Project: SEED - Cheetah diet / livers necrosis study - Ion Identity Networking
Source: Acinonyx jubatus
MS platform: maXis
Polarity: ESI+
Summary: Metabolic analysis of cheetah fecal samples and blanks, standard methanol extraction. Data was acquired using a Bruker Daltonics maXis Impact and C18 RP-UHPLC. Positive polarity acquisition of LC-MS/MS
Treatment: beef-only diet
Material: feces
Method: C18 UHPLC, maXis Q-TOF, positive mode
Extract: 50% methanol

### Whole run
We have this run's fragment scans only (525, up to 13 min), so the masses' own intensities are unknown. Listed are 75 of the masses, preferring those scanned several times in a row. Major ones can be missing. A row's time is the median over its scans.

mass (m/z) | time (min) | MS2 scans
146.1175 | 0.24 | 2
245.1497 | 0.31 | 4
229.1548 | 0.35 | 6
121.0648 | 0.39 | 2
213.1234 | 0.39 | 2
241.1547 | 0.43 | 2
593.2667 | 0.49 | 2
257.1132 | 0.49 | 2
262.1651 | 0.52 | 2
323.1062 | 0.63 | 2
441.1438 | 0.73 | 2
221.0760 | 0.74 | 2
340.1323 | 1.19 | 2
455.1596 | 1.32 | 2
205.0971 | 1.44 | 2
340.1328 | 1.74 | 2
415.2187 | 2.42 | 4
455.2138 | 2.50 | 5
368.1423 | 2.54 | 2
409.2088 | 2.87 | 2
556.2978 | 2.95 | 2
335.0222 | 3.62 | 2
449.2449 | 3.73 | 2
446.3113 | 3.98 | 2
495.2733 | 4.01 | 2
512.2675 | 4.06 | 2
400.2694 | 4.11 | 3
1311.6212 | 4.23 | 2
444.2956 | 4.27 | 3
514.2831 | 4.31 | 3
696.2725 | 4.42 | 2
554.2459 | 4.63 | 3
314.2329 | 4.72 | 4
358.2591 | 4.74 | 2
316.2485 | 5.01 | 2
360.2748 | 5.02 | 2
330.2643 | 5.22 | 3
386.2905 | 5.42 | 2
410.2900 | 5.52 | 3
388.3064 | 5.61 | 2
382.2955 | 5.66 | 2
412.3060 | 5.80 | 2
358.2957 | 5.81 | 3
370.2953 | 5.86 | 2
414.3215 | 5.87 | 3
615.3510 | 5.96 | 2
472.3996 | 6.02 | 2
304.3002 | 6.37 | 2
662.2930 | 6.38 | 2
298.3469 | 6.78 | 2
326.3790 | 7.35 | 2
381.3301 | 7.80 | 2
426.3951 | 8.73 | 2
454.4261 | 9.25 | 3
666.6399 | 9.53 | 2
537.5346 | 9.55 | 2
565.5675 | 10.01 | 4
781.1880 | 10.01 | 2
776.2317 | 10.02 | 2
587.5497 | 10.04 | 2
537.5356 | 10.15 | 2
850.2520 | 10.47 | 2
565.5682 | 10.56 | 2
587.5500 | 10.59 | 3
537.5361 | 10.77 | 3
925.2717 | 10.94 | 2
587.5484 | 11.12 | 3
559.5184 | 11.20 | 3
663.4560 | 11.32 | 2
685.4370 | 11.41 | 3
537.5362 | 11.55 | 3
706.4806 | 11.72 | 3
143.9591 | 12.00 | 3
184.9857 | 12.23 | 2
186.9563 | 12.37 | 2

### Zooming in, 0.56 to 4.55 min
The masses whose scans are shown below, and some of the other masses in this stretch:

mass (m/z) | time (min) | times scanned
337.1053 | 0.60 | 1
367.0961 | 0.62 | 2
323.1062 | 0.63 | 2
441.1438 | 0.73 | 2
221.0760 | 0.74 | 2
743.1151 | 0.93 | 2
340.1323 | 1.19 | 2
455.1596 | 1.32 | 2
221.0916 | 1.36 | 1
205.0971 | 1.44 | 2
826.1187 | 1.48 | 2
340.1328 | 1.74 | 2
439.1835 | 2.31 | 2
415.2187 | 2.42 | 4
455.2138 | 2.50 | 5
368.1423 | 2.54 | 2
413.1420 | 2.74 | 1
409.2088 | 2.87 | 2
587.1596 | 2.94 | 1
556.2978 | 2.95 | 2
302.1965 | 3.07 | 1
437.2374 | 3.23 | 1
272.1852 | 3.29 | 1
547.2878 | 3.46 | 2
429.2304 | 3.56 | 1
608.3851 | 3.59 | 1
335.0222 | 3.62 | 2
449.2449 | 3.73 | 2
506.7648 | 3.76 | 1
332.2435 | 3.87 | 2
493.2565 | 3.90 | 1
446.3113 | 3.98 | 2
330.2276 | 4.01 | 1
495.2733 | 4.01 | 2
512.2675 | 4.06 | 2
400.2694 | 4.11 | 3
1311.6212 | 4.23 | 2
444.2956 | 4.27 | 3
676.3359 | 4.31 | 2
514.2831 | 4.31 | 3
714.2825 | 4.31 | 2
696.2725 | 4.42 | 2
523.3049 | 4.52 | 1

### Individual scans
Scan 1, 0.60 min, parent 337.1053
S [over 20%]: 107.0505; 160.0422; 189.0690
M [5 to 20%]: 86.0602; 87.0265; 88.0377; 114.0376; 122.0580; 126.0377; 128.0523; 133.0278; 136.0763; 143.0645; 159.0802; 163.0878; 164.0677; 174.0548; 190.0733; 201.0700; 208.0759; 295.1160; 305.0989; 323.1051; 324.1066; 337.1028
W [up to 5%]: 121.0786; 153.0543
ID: Small ions: 136.0763 C8H10NO+, 86.0602 C4H8NO+.

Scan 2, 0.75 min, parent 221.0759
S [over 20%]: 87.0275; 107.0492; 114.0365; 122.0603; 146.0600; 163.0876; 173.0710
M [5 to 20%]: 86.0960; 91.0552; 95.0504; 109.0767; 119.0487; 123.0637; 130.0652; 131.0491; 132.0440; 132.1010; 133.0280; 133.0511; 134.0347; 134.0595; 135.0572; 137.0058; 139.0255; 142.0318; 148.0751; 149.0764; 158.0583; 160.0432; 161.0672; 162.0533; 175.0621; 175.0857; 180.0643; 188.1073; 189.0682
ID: Small ions: 130.0652 C9H8N+, 122.0603 C7H8NO+, 107.0492 C7H7O+.

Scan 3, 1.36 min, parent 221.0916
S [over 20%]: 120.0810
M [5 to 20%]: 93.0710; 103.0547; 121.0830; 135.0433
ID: Small ions: 120.0810 C8H10N+, 103.0547 C8H7+. Ranked ion formulas (unconfirmed): C11H13N2O3+, score 0.20.

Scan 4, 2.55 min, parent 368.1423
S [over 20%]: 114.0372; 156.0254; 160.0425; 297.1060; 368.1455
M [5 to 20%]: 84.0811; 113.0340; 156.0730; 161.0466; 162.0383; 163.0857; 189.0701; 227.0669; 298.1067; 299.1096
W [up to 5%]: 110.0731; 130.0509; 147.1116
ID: The ion is C14H23N3NaO7+. This ion alone may not settle the call.

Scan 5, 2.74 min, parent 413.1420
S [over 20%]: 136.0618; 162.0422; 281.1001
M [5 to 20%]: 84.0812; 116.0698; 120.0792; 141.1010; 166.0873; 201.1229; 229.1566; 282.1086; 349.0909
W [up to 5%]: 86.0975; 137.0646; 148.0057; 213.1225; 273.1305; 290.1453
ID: [M+H]+ of C15H20N6O8, probably N6-Threonylcarbamoyladenosine, CC(O)C(NC(=O)Nc1ncnc2c1ncn2C1OC(CO)C(O)C1O)C(=O)O. Estimated probability 0.79. Class: Purine nucleosides.
Possible structures for C15H20N6O8 [M+H]+ (probability):
- N6-Threonylcarbamoyladenosine, CC(O)C(NC(=O)Nc1ncnc2c1ncn2C1OC(CO)C(O)C1O)C(=O)O 0.79
- not listed 0.21
Peaks:
- 282.1086 C12H16N3O5+
- 281.1001 C10H13N6O4+ (*n1cnc2c(NC(=O)NC(C(=O)O)C(C)O)ncnc21)
- 273.1305 C9H17N6O4+
- 201.1229 C9H17N2O3+
- 166.0873 C9H12NO2+
- 162.0422 C8H6N2O2+•
- 136.0618 C5H6N5+ protonated adenine
- 116.0698 C5H10NO2+
- 84.0812 C5H10N+

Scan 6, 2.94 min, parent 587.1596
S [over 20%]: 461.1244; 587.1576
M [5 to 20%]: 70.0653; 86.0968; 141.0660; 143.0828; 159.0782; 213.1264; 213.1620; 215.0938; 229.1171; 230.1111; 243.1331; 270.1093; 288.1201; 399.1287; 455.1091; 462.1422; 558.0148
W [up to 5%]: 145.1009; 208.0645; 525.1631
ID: Small ions: 145.1009 C11H13+, 141.0660 C6H9N2O2+, 86.0968 C5H12N+, 70.0653 C4H8N+.

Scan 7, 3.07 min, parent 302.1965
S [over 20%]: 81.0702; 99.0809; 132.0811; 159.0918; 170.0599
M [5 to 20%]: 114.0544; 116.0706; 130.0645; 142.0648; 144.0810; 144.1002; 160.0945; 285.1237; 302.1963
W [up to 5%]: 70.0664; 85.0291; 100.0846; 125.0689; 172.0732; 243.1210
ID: Tentative composition C15H28NO5+. This scan alone may not settle the call.

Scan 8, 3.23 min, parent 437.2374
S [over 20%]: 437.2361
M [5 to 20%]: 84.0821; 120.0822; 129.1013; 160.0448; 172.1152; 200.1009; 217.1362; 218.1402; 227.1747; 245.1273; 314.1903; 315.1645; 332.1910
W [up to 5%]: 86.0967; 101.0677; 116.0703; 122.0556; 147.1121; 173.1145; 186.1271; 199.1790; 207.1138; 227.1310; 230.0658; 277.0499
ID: Small ions: 116.0703 C5H10NO2+, 86.0967 C5H12N+.

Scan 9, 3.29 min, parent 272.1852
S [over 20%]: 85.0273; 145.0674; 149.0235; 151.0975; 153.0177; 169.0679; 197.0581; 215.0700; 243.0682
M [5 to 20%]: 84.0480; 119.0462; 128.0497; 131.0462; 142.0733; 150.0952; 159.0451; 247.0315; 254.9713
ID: Tentative composition C14H26NO4+. This scan alone may not settle the call.

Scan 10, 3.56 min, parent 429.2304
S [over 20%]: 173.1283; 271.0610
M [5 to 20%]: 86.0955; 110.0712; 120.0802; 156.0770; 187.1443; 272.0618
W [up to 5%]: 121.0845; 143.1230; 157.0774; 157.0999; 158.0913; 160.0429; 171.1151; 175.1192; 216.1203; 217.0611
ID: Small ions: 173.1283 C8H17N2O2+, 156.0770 C6H10N3O2+, 110.0712 C5H8N3+.

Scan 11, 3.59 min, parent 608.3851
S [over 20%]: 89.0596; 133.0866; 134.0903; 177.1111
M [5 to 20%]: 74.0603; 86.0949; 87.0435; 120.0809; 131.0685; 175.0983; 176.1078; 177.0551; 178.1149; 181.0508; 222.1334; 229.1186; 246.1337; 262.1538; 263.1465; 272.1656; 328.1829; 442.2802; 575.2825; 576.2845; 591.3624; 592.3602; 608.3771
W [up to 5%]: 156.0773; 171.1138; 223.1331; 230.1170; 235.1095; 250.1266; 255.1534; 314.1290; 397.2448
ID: [M+NH4]+ of C26H54O14, probably HO-PEG13-OH, OCCOCCOCCOCCOCCOCCOCCOCCOCCOCCOCCOCCOCCO. Estimated probability 0.89. Class: Organooxygen compounds. This scan alone may not settle the call.
Possible structures for C26H54O14 [M+NH4]+ (probability):
- HO-PEG13-OH, OCCOCCOCCOCCOCCOCCOCCOCCOCCOCCOCCOCCOCCO 0.89
- not listed 0.11
Peaks:
- 272.1656 C17H22NO2+
- 246.1337 C11H20NO5+
- 230.1170 C14H16NO2+
- 223.1331 C13H19O3+
- 222.1334 C9H20NO5+
- 177.0551 C10H9O3+
- 176.1078 C11H14NO+
- 175.0983 C11H13NO+•
- 133.0866 C6H13O3+ (*CCOCCOCCO)
- 89.0596 C4H9O2+ (*CCOCCO)
- 87.0435 C4H7O2+

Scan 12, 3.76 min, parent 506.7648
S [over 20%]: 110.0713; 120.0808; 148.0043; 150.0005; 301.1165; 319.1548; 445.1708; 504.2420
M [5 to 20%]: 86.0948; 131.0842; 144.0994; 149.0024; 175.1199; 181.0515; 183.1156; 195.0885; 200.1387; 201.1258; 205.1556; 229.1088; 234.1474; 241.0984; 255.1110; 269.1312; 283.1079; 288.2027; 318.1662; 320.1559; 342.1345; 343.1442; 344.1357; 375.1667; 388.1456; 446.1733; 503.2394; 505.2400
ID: Small ions: 120.0808 C8H10N+, 110.0713 C5H8N3+.

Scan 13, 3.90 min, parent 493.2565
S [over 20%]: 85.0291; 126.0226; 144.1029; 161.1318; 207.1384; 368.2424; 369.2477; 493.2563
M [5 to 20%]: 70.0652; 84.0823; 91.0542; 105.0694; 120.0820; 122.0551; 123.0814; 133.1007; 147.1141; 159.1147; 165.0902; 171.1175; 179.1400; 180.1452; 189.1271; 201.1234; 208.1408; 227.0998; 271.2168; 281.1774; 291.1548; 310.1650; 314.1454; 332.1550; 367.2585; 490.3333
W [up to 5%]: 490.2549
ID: Small ions: 133.1007 C10H13+, 105.0694 C8H9+, 91.0542 C7H7+, 70.0652 C4H8N+.

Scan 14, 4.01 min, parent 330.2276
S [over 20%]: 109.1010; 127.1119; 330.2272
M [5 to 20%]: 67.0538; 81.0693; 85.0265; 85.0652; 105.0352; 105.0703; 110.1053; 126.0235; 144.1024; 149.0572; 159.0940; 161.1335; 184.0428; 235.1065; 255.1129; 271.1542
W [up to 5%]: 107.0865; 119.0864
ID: Tentative composition C17H32NO5+. This scan alone may not settle the call. Estimated probability 0.75.
Peaks:
- 330.2272 C17H32NO5+ (precursor)
- 271.1542 C14H23O5+ (C3H9N lost)
- 144.1024 C7H14NO2+
- 127.1119 C8H15O+
- 119.0864 C9H11+
- 109.1010 C8H13+
- 107.0865 C8H11+
- 105.0703 C8H9+
- 85.0652 C5H9O+
- 81.0693 C6H9+
- 67.0538 C5H7+

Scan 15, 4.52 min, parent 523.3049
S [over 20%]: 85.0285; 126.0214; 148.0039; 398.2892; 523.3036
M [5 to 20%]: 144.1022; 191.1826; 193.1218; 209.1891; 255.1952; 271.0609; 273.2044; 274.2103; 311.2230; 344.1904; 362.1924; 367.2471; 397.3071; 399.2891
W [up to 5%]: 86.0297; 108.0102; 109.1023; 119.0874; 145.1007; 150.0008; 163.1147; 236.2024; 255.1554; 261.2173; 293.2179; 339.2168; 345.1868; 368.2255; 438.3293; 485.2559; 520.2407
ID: Ion C24H47N2O8S+, likely [M+H]+ of C24H46N2O8S; structure open. Estimated probability 0.90.
Possible structures for C24H46N2O8S [M+H]+ (probability):
- C[N+](C)(C)CC(CC(=O)[O-])OC(=O)CCCCCCCCCCCCCC(=O)NCCS(=O)(=O)O (in silico) 0.22
- not listed 0.78
Peaks:
- 523.3036 C24H47N2O8S+ (precursor)
- 398.2892 C22H40NO5+
- 397.3071 C22H41N2O4+
- 367.2471 C21H35O5+
- 344.1904 C17H30NO4S+
- 339.2168 C19H31O5+
- 261.2173 C13H29N2O3+
- 255.1952 C15H27O3+
- 255.1554 C9H23N2O6+
- 209.1891 C14H25O+
- 193.1218 C12H17O2+
- 163.1147 C8H19OS+
- 150.0008 C7H4NOS+
- 145.1007 C11H13+
- 144.1022 C7H14NO2+
- 126.0214 C2H8NO3S+
- 85.0285 C4H5O2+

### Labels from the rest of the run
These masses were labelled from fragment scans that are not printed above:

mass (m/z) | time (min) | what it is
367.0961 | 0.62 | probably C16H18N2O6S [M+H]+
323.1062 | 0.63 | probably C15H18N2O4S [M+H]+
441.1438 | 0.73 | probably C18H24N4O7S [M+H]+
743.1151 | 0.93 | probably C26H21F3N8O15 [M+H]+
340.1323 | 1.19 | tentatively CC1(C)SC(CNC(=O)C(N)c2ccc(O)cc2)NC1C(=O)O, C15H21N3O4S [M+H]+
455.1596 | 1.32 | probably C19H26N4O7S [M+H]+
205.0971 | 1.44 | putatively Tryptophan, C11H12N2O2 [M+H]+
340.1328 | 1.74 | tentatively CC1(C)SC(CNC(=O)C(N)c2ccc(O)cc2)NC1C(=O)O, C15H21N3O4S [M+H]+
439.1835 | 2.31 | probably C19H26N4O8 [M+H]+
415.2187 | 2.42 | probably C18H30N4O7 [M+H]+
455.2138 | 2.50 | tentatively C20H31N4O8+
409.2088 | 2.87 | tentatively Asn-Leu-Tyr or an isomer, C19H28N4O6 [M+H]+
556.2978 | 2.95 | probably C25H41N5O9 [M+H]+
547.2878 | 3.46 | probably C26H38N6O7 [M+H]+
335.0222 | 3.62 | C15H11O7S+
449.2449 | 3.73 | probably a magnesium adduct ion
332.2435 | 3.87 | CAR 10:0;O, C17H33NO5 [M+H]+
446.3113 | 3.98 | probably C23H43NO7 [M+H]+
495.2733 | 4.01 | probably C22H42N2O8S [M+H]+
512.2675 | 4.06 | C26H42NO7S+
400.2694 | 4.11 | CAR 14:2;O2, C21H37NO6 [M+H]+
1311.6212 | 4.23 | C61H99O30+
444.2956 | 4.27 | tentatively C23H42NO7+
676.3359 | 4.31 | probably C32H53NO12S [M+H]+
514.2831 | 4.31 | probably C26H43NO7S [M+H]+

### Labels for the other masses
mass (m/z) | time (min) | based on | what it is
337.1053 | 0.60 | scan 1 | unassigned
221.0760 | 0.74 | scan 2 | unassigned
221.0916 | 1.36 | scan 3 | unassigned
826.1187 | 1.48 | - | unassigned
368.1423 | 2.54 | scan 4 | probably C14H23N3NaO7+
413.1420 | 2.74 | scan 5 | likely N6-Threonylcarbamoyladenosine, C15H20N6O8 [M+H]+
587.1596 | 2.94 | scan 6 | unassigned
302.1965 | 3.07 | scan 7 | tentatively C15H28NO5+
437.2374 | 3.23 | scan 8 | unassigned
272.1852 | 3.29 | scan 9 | tentatively C14H26NO4+
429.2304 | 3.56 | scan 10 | unassigned
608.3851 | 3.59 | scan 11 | likely HO-PEG13-OH, C26H54O14 [M+NH4]+, usually a lab contaminant
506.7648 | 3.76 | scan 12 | unassigned
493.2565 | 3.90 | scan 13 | unassigned
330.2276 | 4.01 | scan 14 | tentatively C17H32NO5+
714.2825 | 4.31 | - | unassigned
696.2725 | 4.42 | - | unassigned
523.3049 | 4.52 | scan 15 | probably C24H46N2O8S [M+H]+